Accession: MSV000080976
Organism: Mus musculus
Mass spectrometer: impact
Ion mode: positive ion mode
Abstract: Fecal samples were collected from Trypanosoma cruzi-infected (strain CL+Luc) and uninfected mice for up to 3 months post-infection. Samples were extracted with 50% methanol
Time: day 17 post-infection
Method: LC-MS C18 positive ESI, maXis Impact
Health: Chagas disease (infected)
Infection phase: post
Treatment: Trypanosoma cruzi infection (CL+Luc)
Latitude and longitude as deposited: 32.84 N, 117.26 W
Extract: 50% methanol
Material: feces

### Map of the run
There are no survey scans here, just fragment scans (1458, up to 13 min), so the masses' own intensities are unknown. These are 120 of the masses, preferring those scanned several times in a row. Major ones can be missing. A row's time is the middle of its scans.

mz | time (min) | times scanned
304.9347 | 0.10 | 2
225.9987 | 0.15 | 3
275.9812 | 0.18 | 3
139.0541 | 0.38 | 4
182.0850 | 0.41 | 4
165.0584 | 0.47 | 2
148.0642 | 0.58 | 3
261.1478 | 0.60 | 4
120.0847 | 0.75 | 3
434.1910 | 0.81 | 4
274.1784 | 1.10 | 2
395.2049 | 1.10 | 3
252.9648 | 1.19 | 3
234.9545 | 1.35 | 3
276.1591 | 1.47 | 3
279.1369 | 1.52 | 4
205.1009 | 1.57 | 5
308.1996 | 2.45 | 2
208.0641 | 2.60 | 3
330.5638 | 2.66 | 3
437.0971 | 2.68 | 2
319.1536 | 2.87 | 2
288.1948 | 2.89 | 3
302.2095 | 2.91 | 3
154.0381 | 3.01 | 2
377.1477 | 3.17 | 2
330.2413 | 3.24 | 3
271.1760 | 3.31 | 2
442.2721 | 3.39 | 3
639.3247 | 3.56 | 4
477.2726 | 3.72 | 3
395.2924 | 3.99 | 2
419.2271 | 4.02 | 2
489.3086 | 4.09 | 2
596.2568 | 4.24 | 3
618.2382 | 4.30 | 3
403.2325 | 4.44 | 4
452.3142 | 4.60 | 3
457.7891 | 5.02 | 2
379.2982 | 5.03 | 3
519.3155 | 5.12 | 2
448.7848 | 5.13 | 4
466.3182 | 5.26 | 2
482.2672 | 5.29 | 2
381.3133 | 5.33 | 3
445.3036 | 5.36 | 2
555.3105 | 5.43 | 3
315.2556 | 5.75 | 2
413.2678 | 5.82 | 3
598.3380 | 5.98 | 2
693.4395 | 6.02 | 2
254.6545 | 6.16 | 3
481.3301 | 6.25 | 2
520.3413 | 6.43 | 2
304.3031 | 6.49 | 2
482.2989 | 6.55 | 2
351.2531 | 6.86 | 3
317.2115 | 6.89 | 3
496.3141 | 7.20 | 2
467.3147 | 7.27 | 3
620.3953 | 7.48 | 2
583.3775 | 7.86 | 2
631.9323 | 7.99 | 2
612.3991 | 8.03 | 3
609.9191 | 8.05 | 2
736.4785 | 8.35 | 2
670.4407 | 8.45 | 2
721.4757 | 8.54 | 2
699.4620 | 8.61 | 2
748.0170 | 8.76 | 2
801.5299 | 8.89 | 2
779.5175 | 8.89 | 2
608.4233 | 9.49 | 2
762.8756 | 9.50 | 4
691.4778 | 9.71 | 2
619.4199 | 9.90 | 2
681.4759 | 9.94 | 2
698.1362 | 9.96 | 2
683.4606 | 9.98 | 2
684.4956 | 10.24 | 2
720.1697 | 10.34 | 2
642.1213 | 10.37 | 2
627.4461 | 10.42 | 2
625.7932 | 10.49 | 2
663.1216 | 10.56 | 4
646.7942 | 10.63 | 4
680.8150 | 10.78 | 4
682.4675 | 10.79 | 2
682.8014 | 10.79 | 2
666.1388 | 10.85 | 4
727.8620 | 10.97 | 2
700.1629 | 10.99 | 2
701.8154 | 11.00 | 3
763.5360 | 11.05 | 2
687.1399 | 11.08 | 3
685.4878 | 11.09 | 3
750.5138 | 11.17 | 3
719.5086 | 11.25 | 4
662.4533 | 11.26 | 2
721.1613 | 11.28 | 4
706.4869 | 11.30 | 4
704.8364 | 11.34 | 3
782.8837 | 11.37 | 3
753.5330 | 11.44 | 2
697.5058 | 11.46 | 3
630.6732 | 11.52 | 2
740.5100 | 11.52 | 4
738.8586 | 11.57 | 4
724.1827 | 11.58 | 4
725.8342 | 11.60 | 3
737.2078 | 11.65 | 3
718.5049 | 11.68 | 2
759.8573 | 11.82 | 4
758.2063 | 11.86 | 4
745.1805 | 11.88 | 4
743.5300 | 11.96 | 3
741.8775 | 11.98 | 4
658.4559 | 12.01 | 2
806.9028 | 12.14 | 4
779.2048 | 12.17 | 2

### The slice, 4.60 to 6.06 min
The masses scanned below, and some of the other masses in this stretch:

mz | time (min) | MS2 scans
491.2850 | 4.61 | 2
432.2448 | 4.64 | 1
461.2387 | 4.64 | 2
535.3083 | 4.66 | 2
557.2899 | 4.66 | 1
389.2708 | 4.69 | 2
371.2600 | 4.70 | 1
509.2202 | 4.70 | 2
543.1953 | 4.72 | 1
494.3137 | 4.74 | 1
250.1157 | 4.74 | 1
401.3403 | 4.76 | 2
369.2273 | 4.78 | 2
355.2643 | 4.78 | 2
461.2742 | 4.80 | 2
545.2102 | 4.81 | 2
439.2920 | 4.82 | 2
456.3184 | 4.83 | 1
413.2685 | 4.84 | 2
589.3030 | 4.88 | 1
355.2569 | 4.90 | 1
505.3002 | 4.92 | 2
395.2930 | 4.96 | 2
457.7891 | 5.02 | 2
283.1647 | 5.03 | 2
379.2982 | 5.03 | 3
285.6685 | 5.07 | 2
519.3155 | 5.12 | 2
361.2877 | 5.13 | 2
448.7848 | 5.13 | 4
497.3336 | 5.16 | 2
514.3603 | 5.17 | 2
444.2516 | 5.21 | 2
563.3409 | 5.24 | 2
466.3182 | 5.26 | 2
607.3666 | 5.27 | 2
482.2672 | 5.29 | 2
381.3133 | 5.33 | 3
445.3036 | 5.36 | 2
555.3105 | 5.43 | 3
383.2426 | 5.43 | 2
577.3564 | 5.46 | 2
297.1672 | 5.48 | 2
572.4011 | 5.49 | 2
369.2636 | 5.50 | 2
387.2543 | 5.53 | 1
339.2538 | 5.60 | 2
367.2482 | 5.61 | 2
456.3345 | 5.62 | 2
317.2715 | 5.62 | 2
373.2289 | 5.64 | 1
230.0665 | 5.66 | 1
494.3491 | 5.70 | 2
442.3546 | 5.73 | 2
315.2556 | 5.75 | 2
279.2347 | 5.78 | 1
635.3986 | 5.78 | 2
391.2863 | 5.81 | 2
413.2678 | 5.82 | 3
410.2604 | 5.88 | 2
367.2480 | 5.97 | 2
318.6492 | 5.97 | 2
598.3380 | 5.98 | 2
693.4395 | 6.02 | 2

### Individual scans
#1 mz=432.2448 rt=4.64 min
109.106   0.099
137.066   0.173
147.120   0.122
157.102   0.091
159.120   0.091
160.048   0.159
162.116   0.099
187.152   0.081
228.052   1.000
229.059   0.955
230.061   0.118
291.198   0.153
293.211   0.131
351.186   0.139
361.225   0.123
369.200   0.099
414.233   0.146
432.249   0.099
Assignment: Precursor loses H2O to 414.233. Ion formula probably C21H38NO6S+. This spectrum alone may not be enough to confirm it.

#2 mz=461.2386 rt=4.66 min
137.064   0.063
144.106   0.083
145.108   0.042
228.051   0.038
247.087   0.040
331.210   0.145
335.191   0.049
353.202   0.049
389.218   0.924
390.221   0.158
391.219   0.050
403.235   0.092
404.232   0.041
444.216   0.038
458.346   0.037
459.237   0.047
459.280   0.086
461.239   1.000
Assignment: Ion formula probably C20H38NaO10+.
Chance of each structure for C20H38O10 [M+Na]+: 47% C=CCOCCOCCOCCOCCOCCOCCOCCOCCC(=O)O; 53% not listed

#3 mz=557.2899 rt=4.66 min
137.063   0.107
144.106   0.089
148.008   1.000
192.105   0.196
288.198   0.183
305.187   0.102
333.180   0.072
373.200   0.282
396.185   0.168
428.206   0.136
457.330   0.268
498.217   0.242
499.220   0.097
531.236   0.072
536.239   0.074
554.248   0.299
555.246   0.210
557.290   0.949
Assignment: Precursor loses C3H9N to 498.217. Likely formula C25H46N2O8S ([M+Na]+, ion C25H46N2NaO8S+). Another ion of the same compound would help confirm this.

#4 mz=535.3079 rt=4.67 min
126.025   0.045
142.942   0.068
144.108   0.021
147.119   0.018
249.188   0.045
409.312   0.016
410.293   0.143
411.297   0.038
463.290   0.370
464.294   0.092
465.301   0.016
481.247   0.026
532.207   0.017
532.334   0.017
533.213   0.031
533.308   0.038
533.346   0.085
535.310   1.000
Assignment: Comes out with scan 3, and together they fit one molecule, C25H46N2O8S, as [M+Na]+ there and [M+H]+ here. The ion is then C25H47N2O8S+.
Chance of each structure for C25H46N2O8S [M+H]+: 16% C[N+](C)(C)CC(CC(=O)[O-])OC(=O)CCCCCCCC=CCCCCCC(=O)NCCS(=O)(=O)O (in silico); 84% not listed

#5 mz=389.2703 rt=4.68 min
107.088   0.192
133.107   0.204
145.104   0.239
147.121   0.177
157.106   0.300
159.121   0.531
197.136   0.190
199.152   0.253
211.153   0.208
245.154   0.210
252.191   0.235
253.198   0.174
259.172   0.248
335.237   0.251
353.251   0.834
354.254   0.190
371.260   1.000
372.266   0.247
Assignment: Precursor loses H2O to 371.260, 2 H2O to 353.251, 3 H2O to 335.237. Composition C24H37O4+; not identified further. A better scan would help confirm this.

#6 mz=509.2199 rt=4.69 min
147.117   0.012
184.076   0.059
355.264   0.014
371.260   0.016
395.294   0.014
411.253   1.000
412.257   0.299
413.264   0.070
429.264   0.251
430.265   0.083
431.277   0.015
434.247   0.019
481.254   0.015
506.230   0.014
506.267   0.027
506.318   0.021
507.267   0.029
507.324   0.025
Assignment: Precursor loses SO3 to 429.264. Likely formula C24H38O8S ([M+Na]+, ion C24H38NaO8S+). A better scan would help confirm this.

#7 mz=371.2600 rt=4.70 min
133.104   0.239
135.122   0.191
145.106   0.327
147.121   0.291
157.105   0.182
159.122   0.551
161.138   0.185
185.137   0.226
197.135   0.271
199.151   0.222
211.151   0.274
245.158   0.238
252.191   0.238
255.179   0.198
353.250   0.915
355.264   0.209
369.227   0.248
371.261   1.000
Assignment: Precursor loses H2O to 353.250. Assigned product ions: 353.250 C24H33O2+, 211.151 C16H19+, 199.151 C15H19+. Composition C24H35O3+; not identified further. Much of the strong signal is not assigned to this ion.

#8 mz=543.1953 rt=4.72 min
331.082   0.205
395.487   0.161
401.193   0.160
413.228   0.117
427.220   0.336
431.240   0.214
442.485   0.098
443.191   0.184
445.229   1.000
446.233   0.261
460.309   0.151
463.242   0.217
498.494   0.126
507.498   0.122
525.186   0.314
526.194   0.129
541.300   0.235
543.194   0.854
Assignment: Precursor loses H2O to 525.186. Formula: undetermined. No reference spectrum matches.

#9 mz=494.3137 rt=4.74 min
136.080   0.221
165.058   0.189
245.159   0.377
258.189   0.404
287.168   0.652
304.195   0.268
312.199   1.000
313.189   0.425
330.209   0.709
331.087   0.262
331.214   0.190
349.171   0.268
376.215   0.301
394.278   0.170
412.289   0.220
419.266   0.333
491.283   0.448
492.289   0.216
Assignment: Ion formula probably C27H44NO7+. This spectrum alone may not be enough to confirm it.

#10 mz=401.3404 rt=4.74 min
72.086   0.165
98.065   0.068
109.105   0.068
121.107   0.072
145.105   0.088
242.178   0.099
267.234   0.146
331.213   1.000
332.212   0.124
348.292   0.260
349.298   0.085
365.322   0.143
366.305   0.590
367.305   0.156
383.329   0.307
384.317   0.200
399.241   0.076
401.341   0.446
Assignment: Precursor loses NH3 to 384.317, H2O to 383.329, H2O + NH3 to 366.305. Fragment formulas: 383.329 C22H43N2O3+, 366.305 C22H40NO3+, 348.292 C22H38NO2+. Likely formula C22H44N2O4 ([M+H]+, ion C22H45N2O4+).

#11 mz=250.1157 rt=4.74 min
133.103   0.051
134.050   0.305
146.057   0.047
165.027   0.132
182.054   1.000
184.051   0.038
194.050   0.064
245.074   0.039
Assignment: Precursor loses C5H8 to 182.054. Formula: undetermined. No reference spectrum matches.

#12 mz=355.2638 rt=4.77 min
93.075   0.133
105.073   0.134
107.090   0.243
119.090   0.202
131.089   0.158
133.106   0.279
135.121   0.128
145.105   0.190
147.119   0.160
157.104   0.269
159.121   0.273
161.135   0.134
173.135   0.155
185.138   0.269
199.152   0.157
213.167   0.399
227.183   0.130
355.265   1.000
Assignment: Fragment formulas: 227.183 C17H23+, 213.167 C16H21+, 147.119 C11H15+. Composition C24H35O2+; not identified further. Much of the strong signal is not assigned to this ion.

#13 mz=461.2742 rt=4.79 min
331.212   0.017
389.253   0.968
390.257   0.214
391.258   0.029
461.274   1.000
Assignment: Likely formula C21H42O9 ([M+Na]+, ion C21H42NaO9+).
Chance of each structure for C21H42O9 [M+Na]+: 24% CC(O)COC(C)COC(C)COC(C)COC(C)COC(C)COCCC(=O)O; 11% CC(O)COC(C)COC(C)COC(C)COC(C)COC(C)COC(C)C(=O)O (in silico); 65% not listed

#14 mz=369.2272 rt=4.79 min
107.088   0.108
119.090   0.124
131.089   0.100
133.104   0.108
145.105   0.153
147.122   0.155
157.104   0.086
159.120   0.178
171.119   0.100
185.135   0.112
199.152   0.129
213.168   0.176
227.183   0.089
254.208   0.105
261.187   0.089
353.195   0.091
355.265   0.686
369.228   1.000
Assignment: Composition C18H34NaO6+; not identified further. Another ion of the same compound would help confirm this.

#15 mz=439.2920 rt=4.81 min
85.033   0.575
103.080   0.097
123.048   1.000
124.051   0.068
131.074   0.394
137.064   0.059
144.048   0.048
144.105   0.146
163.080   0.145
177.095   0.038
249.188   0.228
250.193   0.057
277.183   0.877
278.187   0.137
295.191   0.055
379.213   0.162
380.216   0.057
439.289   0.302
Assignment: Elutes with scan 13, and the two masses fit one molecule, C21H42O9, as [M+Na]+ there and [M+H]+ here. The ion is then C21H43O9+.

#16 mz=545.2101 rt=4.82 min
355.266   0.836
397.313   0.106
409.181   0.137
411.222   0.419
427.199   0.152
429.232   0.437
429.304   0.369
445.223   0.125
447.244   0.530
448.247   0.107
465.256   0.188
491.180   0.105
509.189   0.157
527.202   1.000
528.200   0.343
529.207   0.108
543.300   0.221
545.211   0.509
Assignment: Precursor loses H2O to 527.202, 2 H2O to 509.189, 3 H2O to 491.180, SO3 to 465.256. Formula: undetermined. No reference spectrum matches.

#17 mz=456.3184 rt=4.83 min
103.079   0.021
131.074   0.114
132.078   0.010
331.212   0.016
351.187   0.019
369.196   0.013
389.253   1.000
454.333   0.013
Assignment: Appears at about the same time as scan 13, and the two masses fit one molecule, C21H42O9, as [M+Na]+ there and [M+NH4]+ here. So this ion is probably C21H46NO9+.

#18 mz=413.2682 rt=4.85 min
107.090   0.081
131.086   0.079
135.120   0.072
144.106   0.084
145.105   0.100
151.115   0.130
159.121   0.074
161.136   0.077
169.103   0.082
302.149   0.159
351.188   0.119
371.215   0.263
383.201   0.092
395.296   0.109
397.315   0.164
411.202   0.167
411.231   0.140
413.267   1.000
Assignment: Ion formula probably C24H38NaO4+. A better scan would help confirm this.

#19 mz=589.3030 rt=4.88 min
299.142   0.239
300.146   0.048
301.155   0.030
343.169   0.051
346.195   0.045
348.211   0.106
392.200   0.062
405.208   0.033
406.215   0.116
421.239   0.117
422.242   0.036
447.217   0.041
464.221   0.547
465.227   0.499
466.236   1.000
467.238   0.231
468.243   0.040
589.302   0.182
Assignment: Peaks explained: 466.236 C26H32N3O5+, 465.227 C28H33O6+, 464.221 C26H30N3O5+, 406.215 C24H28N3O3+, 348.211 C22H26N3O+, 346.195 C22H24N3O+. Likely formula C33H40N4O6 ([M+H]+, ion C33H41N4O6+). Class: Tetrapyrroles and derivatives.
Chance of each structure for C33H40N4O6 [M+H]+: 13% CC=C1C(=CC2=NC(=Cc3[nH]c(CC4NC(=O)C(CC)=C4C)c(C)c3CCC(=O)O)C(CCC(=O)O)=C2C)NC(=O)C1C (in silico); 87% not listed

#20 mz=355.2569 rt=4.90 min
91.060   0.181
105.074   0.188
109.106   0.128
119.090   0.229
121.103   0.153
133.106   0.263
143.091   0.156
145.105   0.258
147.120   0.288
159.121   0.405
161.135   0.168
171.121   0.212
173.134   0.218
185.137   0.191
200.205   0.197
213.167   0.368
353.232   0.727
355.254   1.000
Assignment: Formula: undetermined. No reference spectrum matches.

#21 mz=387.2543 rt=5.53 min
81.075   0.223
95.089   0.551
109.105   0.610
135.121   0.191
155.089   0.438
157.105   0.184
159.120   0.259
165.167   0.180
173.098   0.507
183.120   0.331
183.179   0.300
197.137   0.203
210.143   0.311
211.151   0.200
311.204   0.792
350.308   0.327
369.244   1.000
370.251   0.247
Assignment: Precursor loses H2O to 369.244. Fragments: 369.244 C24H33O3+, 311.204 C21H27O2+, 173.098 C12H13O+. Composition C24H35O4+; not identified further. Much of the strong signal is not assigned to this ion.

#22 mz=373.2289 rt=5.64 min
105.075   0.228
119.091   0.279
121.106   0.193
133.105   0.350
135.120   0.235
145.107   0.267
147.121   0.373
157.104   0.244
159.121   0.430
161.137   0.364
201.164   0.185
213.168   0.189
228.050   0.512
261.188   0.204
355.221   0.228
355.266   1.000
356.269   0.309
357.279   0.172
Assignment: Precursor loses H2O to 355.221. Formula: undetermined. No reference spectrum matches.

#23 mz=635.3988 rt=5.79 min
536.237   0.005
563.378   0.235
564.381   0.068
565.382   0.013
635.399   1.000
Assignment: Likely formula C30H60O12 ([M+Na]+, ion C30H60NaO12+). Another ion of the same compound would help confirm this.

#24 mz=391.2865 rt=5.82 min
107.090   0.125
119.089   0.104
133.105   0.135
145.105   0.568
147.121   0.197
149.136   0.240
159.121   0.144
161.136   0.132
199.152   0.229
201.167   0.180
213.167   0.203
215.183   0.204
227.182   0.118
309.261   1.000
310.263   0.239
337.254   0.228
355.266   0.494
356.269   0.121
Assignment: Precursor loses 2 H2O to 355.266, 3 H2O to 337.254. Composition C24H39O4+; not identified further. A better scan would help confirm this. Much of the strong signal is not assigned to this ion.

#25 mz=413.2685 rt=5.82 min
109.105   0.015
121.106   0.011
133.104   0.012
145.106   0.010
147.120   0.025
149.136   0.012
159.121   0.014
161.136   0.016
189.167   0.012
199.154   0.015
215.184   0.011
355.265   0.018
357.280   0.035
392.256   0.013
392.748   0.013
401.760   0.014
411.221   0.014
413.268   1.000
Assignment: Likely formula C24H38O4 ([M+Na]+, ion C24H38NaO4+).

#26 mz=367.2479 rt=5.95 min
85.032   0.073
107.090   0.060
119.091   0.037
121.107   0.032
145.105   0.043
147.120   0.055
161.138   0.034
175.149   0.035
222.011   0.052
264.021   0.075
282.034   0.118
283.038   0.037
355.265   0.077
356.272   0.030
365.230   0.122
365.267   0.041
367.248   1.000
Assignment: Ion formula probably C21H35O5+. A better scan would help confirm this.

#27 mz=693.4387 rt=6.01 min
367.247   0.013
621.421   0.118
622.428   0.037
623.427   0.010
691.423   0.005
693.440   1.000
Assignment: Likely CCCCCCCCCCOCCOCCOCCOCCOCCOCCOCCOCCOCCOCCOCCC(=O)O or a close isomer (C33H66O13, [M+Na]+).

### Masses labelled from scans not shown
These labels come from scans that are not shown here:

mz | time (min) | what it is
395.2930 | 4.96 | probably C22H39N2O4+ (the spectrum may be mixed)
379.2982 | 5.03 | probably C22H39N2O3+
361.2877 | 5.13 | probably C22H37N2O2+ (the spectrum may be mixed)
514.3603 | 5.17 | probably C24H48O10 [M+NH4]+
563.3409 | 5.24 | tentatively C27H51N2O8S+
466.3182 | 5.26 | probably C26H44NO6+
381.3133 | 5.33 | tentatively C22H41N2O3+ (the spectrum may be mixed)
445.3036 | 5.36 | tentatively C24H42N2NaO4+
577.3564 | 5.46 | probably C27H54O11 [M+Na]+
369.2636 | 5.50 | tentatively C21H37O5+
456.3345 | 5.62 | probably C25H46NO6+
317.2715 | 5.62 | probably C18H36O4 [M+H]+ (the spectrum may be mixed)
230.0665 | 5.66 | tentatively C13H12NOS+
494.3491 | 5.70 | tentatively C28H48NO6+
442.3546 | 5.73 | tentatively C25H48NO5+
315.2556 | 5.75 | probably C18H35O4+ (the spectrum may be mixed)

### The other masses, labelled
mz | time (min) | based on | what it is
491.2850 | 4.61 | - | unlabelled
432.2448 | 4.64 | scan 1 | tentatively C21H38NO6S+
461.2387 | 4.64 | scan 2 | tentatively C20H38NaO10+
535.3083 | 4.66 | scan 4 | probably C25H46N2O8S [M+H]+
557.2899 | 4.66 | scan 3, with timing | probably [M+Na]+ of the molecule that gives 535.3083 (C25H46N2O8S)
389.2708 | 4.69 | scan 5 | probably C24H37O4+
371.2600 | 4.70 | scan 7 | probably C24H35O3+ (the spectrum may be mixed)
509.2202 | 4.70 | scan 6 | probably C24H38O8S [M+Na]+
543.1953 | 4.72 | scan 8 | unlabelled
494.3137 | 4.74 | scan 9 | tentatively C27H44NO7+
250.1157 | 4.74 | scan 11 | unlabelled
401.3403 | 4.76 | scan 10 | probably C22H44N2O4 [M+H]+
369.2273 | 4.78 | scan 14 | probably C18H34NaO6+
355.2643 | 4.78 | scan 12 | probably C24H35O2+ (the spectrum may be mixed)
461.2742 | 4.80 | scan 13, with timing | probably [M+Na]+ of the molecule that gives 456.3184 (C21H42O9)
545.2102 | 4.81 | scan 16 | unlabelled
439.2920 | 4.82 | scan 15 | tentatively C21H43O9+
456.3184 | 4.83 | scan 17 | probably C21H42O9 [M+NH4]+
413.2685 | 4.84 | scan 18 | tentatively C24H38NaO4+
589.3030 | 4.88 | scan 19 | probably C33H40N4O6 [M+H]+
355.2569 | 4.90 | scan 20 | unlabelled
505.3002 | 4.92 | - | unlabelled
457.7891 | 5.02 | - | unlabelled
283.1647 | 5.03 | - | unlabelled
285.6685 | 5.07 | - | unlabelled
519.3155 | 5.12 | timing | probably [M+Na]+ of the molecule that gives 514.3603 (C24H48O10)
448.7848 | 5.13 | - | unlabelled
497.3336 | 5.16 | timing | probably [M+H]+ of the molecule that gives 514.3603 (C24H48O10)
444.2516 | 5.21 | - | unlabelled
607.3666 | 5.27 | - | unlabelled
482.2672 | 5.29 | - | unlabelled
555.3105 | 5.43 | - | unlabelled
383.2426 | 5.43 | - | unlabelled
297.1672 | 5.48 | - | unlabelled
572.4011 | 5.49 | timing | probably [M+NH4]+ of the molecule that gives 577.3564 (C27H54O11)
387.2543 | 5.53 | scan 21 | probably C24H35O4+ (the spectrum may be mixed)
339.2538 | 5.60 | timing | probably [M+Na]+ of the molecule that gives 317.2715 (C18H36O4)
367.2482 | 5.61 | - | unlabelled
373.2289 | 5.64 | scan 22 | unlabelled
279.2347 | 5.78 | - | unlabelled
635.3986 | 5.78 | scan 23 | probably C30H60O12 [M+Na]+
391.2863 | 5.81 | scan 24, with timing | probably [M+H]+ of the molecule that gives 413.2678 (C24H38O4)
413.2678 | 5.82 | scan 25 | probably C24H38O4 [M+Na]+
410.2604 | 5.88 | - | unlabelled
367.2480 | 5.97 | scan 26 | tentatively C21H35O5+
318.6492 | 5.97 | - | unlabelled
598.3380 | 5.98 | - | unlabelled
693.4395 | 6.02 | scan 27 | likely CCCCCCCCCCOCCOCCOCCOCCOCCOCCOCCOCCOCCOCCOCCC(=O)O or an isomer, C33H66O13 [M+Na]+, usually a lab contaminant

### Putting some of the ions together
- At 4.66 min, 2 masses probably come from one molecule, C25H46N2O8S: 535.3083 [M+H]+ and 557.2899 [M+Na]+.
- At 4.83 min, 2 masses probably come from one molecule, C21H42O9: 456.3184 [M+NH4]+ and 461.2742 [M+Na]+.
- At 5.17 min, 3 masses probably come from one molecule, C24H48O10: 514.3603 [M+NH4]+, 497.3336 [M+H]+ and 519.3155 [M+Na]+.
- At 5.46 min, 2 masses probably come from one molecule, C27H54O11: 577.3564 [M+Na]+ and 572.4011 [M+NH4]+.
- At 5.62 min, 2 masses probably come from one molecule, C18H36O4: 317.2715 [M+H]+ and 339.2538 [M+Na]+.
- At 5.82 min, 2 masses probably come from one molecule, C24H38O4: 413.2678 [M+Na]+ and 391.2863 [M+H]+.